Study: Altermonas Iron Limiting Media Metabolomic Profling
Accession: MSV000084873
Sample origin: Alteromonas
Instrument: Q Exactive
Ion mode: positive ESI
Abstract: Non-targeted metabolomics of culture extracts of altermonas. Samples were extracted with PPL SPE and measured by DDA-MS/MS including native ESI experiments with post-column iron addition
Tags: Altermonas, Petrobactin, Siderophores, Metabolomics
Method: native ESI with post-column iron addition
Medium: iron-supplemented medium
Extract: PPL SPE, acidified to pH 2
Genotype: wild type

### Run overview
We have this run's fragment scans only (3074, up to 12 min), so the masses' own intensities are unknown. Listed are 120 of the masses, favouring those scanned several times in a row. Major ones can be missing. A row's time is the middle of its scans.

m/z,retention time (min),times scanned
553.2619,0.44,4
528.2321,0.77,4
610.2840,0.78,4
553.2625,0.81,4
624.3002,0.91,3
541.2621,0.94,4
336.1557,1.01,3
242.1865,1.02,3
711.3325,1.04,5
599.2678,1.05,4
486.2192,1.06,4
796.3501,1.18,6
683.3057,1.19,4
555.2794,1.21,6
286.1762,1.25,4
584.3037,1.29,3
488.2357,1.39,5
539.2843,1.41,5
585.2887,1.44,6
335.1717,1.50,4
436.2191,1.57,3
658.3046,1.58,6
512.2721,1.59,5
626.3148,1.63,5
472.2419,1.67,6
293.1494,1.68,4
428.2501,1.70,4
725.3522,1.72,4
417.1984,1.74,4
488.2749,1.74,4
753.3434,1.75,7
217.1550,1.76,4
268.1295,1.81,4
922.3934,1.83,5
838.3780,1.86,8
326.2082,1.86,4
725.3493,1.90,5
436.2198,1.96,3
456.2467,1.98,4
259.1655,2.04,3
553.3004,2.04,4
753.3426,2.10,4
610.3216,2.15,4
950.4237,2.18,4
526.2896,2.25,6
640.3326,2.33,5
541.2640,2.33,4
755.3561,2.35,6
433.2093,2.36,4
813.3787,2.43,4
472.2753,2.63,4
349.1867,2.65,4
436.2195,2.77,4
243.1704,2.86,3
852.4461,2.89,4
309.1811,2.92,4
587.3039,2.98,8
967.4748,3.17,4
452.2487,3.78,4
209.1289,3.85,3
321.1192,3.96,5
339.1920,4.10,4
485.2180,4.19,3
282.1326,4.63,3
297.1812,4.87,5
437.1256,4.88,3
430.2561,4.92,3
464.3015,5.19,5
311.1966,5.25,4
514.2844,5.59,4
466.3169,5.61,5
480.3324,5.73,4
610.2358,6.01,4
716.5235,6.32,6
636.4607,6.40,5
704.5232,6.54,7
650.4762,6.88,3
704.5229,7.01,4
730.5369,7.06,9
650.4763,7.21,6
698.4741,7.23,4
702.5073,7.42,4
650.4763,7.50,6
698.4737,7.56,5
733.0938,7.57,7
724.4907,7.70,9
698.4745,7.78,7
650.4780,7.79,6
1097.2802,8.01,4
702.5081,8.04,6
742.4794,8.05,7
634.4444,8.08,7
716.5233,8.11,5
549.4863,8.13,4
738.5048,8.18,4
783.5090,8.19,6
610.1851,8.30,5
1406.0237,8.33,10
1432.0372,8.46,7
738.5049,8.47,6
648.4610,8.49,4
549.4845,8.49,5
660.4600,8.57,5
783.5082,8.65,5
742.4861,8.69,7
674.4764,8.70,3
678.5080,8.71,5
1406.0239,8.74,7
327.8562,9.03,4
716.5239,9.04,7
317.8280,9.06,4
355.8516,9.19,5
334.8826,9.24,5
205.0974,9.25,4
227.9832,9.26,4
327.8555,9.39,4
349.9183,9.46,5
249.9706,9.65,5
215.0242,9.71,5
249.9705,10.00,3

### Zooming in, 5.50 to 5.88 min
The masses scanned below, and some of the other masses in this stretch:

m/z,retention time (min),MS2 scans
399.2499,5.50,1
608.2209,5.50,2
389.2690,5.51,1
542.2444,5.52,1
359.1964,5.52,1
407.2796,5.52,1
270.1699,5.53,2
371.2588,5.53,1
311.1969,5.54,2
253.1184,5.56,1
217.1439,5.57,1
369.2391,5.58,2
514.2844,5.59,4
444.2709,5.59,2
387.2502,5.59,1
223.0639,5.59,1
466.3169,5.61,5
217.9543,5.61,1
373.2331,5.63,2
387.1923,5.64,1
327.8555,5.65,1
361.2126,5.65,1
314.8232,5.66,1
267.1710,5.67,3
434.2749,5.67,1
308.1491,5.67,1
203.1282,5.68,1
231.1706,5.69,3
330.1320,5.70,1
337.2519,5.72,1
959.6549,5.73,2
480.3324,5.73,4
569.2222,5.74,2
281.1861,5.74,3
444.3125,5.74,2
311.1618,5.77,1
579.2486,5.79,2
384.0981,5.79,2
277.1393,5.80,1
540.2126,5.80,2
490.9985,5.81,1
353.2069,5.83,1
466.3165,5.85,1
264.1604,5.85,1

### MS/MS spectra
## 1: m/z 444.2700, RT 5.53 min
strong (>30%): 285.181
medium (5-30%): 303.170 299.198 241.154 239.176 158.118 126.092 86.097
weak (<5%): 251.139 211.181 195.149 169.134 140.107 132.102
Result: Likely formula C21H37N3O7 ([M+H]+, ion C21H38N3O7+). Likely class: Carboxylic acids and derivatives.
Annotated peaks:
  m/z 86.097 C5H12N+
  m/z 126.092 C7H12NO+
  m/z 132.102 C6H14NO2+
  m/z 140.107 C8H14NO+
  m/z 158.118 C8H16NO2+
  m/z 169.134 C9H17N2O+
  m/z 195.149 C11H19N2O+
  m/z 211.181 C12H23N2O+
  m/z 239.176 C13H23N2O2+
  m/z 241.154 C12H21N2O3+
  m/z 251.139 C13H19N2O3+
  m/z 285.181 C14H25N2O4+
  m/z 299.198 C15H27N2O4+

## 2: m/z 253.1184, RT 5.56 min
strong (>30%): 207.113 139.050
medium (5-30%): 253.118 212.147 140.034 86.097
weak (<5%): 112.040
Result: Likely formula C12H16N2O4 ([M+H]+, ion C12H17N2O4+).
Chance of each structure for C12H16N2O4 [M+H]+:
  CCC(C)C(NC(=O)c1ncccc1O)C(=O)O (16%)
  not listed (84%)
Annotated peaks:
  m/z 86.097 C5H12N+
  m/z 112.040 C5H6NO2+
  m/z 139.050 C6H7N2O2+
  m/z 140.034 C6H6NO3+
  m/z 207.113 C11H15N2O2+
  m/z 253.118 C12H17N2O4+ precursor

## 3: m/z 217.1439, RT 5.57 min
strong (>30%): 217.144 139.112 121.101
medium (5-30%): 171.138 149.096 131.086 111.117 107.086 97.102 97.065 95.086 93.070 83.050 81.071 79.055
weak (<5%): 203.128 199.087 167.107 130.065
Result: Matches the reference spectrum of 10-Methoxy-10-oxodecanoic acid. Formula C11H20O4, ion [M+H]+, structure COC(=O)CCCCCCCCC(=O)O. In shorthand, FA 10:1;O2 methyl ester.
Annotated peaks:
  m/z 79.055 C6H7+
  m/z 81.071 C6H9+
  m/z 83.050 C5H7O+
  m/z 93.070 C7H9+
  m/z 95.086 C7H11+
  m/z 97.065 C6H9O+
  m/z 97.102 C7H13+
  m/z 107.086 C8H11+
  m/z 111.117 C8H15+
  m/z 121.101 C9H13+
  m/z 131.086 C10H11+
  m/z 139.112 C9H15O+
  m/z 149.096 C10H13O+
  m/z 167.107 C10H15O2+
  m/z 171.138 C10H19O2+
  m/z 203.128 C10H19O4+
  m/z 217.144 C11H21O4+ precursor

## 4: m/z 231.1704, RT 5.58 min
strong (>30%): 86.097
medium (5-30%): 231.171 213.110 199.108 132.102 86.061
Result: Ion formula C11H23N2O3+; adduct and structure open.
Annotated peaks:
  m/z 86.061 C4H8NO+
  m/z 86.097 C5H12N+
  m/z 132.102 C6H14NO2+
  m/z 231.171 C11H23N2O3+ precursor

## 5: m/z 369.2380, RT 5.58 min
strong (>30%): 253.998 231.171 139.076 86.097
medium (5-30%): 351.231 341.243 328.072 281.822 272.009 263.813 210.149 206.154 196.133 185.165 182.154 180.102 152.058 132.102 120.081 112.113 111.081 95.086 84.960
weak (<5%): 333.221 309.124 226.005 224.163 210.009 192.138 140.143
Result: Fragments with one fitting formula: 132.102 C6H14NO2+, 120.081 C8H10N+, 112.113 C7H14N+, 111.081 C7H11O+, 95.086 C7H11+, 86.097 C5H12N+. Possible markers: 120.081 (phenylalanine immonium), 86.097 (leucine or isoleucine immonium).

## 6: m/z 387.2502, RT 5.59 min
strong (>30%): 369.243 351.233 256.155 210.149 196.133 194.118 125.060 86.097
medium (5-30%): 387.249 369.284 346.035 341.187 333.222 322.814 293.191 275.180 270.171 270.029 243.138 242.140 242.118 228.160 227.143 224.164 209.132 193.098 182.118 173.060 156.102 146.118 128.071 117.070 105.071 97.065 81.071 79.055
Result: Fragments with one fitting formula: 156.102 C8H14NO2+, 146.118 C7H16NO2+, 128.071 C6H10NO2+, 125.060 C7H9O2+, 117.070 C9H9+, 105.071 C8H9+, 97.065 C6H9O+, 86.097 C5H12N+, 81.071 C6H9+, 79.055 C6H7+. Possible markers: 86.097 (leucine or isoleucine immonium).

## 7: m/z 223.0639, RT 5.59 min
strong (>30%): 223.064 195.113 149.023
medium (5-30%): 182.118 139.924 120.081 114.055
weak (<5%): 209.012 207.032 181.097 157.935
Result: Fragments with one fitting formula: 120.081 C8H10N+.

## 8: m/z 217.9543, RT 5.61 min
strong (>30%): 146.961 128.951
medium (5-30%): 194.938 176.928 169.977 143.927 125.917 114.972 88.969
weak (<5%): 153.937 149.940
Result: Reads as inorganic or metal-containing ion.

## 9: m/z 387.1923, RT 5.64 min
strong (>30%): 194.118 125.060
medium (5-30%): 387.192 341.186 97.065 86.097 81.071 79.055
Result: Likely formula C21H26N2O5 ([M+H]+, ion C21H27N2O5+).
Annotated peaks:
  m/z 79.055 C6H7+
  m/z 81.071 C6H9+
  m/z 86.097 C5H12N+
  m/z 97.065 C6H9O+
  m/z 125.060 C7H9O2+
  m/z 194.118 C11H16NO2+
  m/z 341.186 C20H25N2O3+
  m/z 387.192 C21H27N2O5+ precursor

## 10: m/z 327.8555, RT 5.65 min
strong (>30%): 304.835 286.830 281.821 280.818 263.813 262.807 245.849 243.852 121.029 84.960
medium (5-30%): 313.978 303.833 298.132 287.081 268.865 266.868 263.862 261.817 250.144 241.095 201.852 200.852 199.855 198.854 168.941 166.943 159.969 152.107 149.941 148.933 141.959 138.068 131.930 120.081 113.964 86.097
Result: Reads as inorganic or metal-containing ion.

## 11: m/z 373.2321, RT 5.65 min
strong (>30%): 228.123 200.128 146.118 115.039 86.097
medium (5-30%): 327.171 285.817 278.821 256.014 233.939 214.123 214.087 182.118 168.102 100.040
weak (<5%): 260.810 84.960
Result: Likely formula C18H32N2O6 ([M+H]+, ion C18H33N2O6+).
Annotated peaks:
  m/z 86.097 C5H12N+
  m/z 100.040 C4H6NO2+
  m/z 115.039 C5H7O3+
  m/z 146.118 C7H16NO2+
  m/z 168.102 C9H14NO2+
  m/z 182.118 C10H16NO2+
  m/z 200.128 C10H18NO3+
  m/z 228.123 C11H18NO4+

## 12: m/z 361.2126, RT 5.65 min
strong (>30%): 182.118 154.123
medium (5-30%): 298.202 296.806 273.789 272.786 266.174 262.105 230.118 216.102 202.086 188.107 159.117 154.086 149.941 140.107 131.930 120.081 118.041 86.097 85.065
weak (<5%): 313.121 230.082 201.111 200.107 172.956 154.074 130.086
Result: Likely formula C20H28N2O4 ([M+H]+, ion C20H29N2O4+).
Annotated peaks:
  m/z 85.065 C5H9O+
  m/z 86.097 C5H12N+
  m/z 120.081 C8H10N+
  m/z 130.086 C6H12NO2+
  m/z 140.107 C8H14NO+
  m/z 154.086 C8H12NO2+
  m/z 154.123 C9H16NO+
  m/z 159.117 C12H15+
  m/z 182.118 C10H16NO2+
  m/z 188.107 C12H14NO+
  m/z 200.107 C13H14NO+
  m/z 202.086 C12H12NO2+
  m/z 216.102 C13H14NO2+
  m/z 230.082 C13H12NO3+
  m/z 230.118 C14H16NO2+
  m/z 266.174 C15H24NO3+

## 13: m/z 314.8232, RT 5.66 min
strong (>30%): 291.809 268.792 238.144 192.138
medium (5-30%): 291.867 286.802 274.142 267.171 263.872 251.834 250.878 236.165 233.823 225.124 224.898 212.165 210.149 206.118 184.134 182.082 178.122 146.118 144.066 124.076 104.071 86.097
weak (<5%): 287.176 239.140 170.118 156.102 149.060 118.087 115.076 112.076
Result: Reads as inorganic or metal-containing ion. This scan alone may not settle the call.

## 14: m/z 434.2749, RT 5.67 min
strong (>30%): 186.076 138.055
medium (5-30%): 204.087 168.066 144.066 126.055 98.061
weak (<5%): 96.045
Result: Fragments with one fitting formula: 168.066 C8H10NO3+, 144.066 C6H10NO3+, 138.055 C7H8NO2+, 126.055 C6H8NO2+, 98.061 C5H8NO+.

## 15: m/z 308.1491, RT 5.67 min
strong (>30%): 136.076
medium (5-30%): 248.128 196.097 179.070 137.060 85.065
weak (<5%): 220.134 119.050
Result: Ion formula C16H22NO5+; adduct and structure open.
Annotated peaks:
  m/z 85.065 C5H9O+
  m/z 119.050 C8H7O+
  m/z 136.076 C8H10NO+
  m/z 137.060 C8H9O2+
  m/z 179.070 C10H11O3+
  m/z 196.097 C10H14NO3+
  m/z 220.134 C13H18NO2+
  m/z 248.128 C14H18NO3+

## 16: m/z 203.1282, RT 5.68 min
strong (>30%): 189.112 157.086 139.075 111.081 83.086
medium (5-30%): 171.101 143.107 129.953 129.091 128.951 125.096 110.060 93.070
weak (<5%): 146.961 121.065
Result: Likely formula C10H18O4 ([M+H]+, ion C10H19O4+).
Chance of each structure for C10H18O4 [M+H]+:
  8-ethoxy-8-oxooctanoic acid, CCOC(=O)CCCCCCC(=O)O (18%)
  Dimethyl suberate, COC(=O)CCCCCCC(=O)OC (13%)
  Sebacic acid, O=C(O)CCCCCCCCC(=O)O (9%)
  COC(=O)CCCCCCCC(=O)O (8%)
  not listed (52%)
Annotated peaks:
  m/z 83.086 C6H11+
  m/z 93.070 C7H9+
  m/z 111.081 C7H11O+
  m/z 121.065 C8H9O+
  m/z 125.096 C8H13O+
  m/z 129.091 C7H13O2+
  m/z 139.075 C8H11O2+
  m/z 143.107 C8H15O2+
  m/z 157.086 C8H13O3+
  m/z 171.101 C9H15O3+
  m/z 189.112 C9H17O4+

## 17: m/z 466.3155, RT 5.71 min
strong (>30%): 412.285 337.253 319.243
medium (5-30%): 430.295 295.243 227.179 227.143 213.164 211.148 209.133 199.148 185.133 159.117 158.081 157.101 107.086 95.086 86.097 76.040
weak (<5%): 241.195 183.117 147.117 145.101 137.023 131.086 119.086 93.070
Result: [M+H]+, C26H43NO6, CC(CCC(=O)NCC(=O)O)C1CCC2C3C(O)CC4CC(O)CCC4(C)C3CC(O)C12C, glycocholic acid [level 2] A positional isomer or stereoisomer could give the same spectrum.
Annotated peaks:
  m/z 76.040 C2H6NO2+
  m/z 93.070 C7H9+
  m/z 95.086 C7H11+
  m/z 107.086 C8H11+
  m/z 119.086 C9H11+
  m/z 131.086 C10H11+
  m/z 145.101 C11H13+
  m/z 147.117 C11H15+
  m/z 157.101 C12H13+
  m/z 158.081 C7H12NO3+ (piece *C(C)CCC(=O)NCC(=O)O)
  m/z 159.117 C12H15+
  m/z 183.117 C14H15+
  m/z 185.133 C14H17+
  m/z 199.148 C15H19+
  m/z 209.133 C16H17+
  m/z 211.148 C16H19+
  m/z 213.164 C16H21+
  m/z 227.143 C16H19O+
  m/z 227.179 C17H23+
  m/z 241.195 C18H25+
  m/z 319.243 C24H31+
  m/z 337.253 C24H33O+
  m/z 412.285 C26H38NO3+
  m/z 430.295 C26H40NO4+

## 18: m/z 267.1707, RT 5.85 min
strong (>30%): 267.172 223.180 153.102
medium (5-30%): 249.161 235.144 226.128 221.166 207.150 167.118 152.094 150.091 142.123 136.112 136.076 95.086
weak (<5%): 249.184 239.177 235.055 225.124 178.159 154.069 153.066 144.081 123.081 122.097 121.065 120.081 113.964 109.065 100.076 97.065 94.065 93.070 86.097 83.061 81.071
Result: Mass differences fit CH4O to 235.144, CO2 to 223.180, CH2O2 to 221.166, C2H4O2 to 207.150. Fragments with one fitting formula: 167.118 C9H15N2O+, 153.102 C8H13N2O+, 150.091 C9H12NO+, 142.123 C8H16NO+, 136.112 C9H14N+, 136.076 C8H10NO+, 123.081 C8H11O+, 122.097 C8H12N+, 121.065 C8H9O+, 120.081 C8H10N+, 109.065 C7H9O+, 100.076 C5H10NO+, 97.065 C6H9O+, 95.086 C7H11+, 94.065 C6H8N+, 93.070 C7H9+, 86.097 C5H12N+, 83.061 C4H7N2+.

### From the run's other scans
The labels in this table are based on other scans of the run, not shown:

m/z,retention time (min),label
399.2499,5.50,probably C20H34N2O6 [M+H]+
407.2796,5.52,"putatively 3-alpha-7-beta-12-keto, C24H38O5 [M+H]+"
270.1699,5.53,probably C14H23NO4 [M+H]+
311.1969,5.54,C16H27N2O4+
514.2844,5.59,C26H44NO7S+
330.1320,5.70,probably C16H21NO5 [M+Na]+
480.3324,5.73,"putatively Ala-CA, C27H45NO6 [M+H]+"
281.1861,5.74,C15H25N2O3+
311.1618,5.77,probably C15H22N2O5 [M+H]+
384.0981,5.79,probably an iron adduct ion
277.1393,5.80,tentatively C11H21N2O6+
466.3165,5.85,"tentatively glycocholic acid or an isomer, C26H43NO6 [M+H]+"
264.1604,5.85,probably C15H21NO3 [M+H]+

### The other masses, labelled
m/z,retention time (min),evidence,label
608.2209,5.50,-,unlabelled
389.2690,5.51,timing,probably [M+H-H2O]+ of the molecule that gives 407.2796 (putatively 3-alpha-7-beta-12-keto)
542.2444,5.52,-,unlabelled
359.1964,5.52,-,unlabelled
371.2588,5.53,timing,probably [M+H-2H2O]+ of the molecule that gives 407.2796 (putatively 3-alpha-7-beta-12-keto)
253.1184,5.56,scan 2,probably C12H16N2O4 [M+H]+
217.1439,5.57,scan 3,"putatively 10-Methoxy-10-oxodecanoic acid, C11H20O4 [M+H]+, usually a lab contaminant"
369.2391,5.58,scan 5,unlabelled
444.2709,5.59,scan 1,probably C21H37N3O7 [M+H]+
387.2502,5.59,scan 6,unlabelled
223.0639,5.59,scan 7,unlabelled
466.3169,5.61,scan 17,"putatively glycocholic acid, C26H43NO6 [M+H]+"
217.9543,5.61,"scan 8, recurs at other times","probably an inorganic or metal-containing ion (perhaps background, or a peak's tail)"
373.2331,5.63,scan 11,probably C18H32N2O6 [M+H]+
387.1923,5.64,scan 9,probably C21H26N2O5 [M+H]+
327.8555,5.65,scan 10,probably an inorganic or metal-containing ion
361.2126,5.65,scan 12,probably C20H28N2O4 [M+H]+
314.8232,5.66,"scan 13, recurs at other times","probably an inorganic or metal-containing ion (perhaps background, or a peak's tail)"
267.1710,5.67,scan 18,unlabelled
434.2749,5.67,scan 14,unlabelled
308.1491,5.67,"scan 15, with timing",probably [M+H]+ of the molecule that gives 330.1320 (C16H21NO5)
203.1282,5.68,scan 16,probably C10H18O4 [M+H]+
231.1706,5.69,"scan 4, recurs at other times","C11H23N2O3+ (perhaps background, or a peak's tail)"
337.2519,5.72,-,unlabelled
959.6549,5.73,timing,probably [2M+H]+ of the molecule that gives 480.3324 (putatively Ala-CA)
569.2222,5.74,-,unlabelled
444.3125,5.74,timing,probably [M+H-2H2O]+ of the molecule that gives 480.3324 (putatively Ala-CA)
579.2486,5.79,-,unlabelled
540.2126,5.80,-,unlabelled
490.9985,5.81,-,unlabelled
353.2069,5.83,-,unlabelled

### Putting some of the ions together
- At 5.52 min, 3 masses probably come from one molecule, putatively 3-alpha-7-beta-12-keto (C24H38O5): 407.2796 [M+H]+, 389.2690 [M+H-H2O]+ and 371.2588 [M+H-2H2O]+.
- At 5.70 min, 2 masses probably come from one molecule, C16H21NO5: 330.1320 [M+Na]+ and 308.1491 [M+H]+.
- At 5.73 min, 3 masses probably come from one molecule, putatively Ala-CA (C27H45NO6): 480.3324 [M+H]+, 444.3125 [M+H-2H2O]+ and 959.6549 [2M+H]+.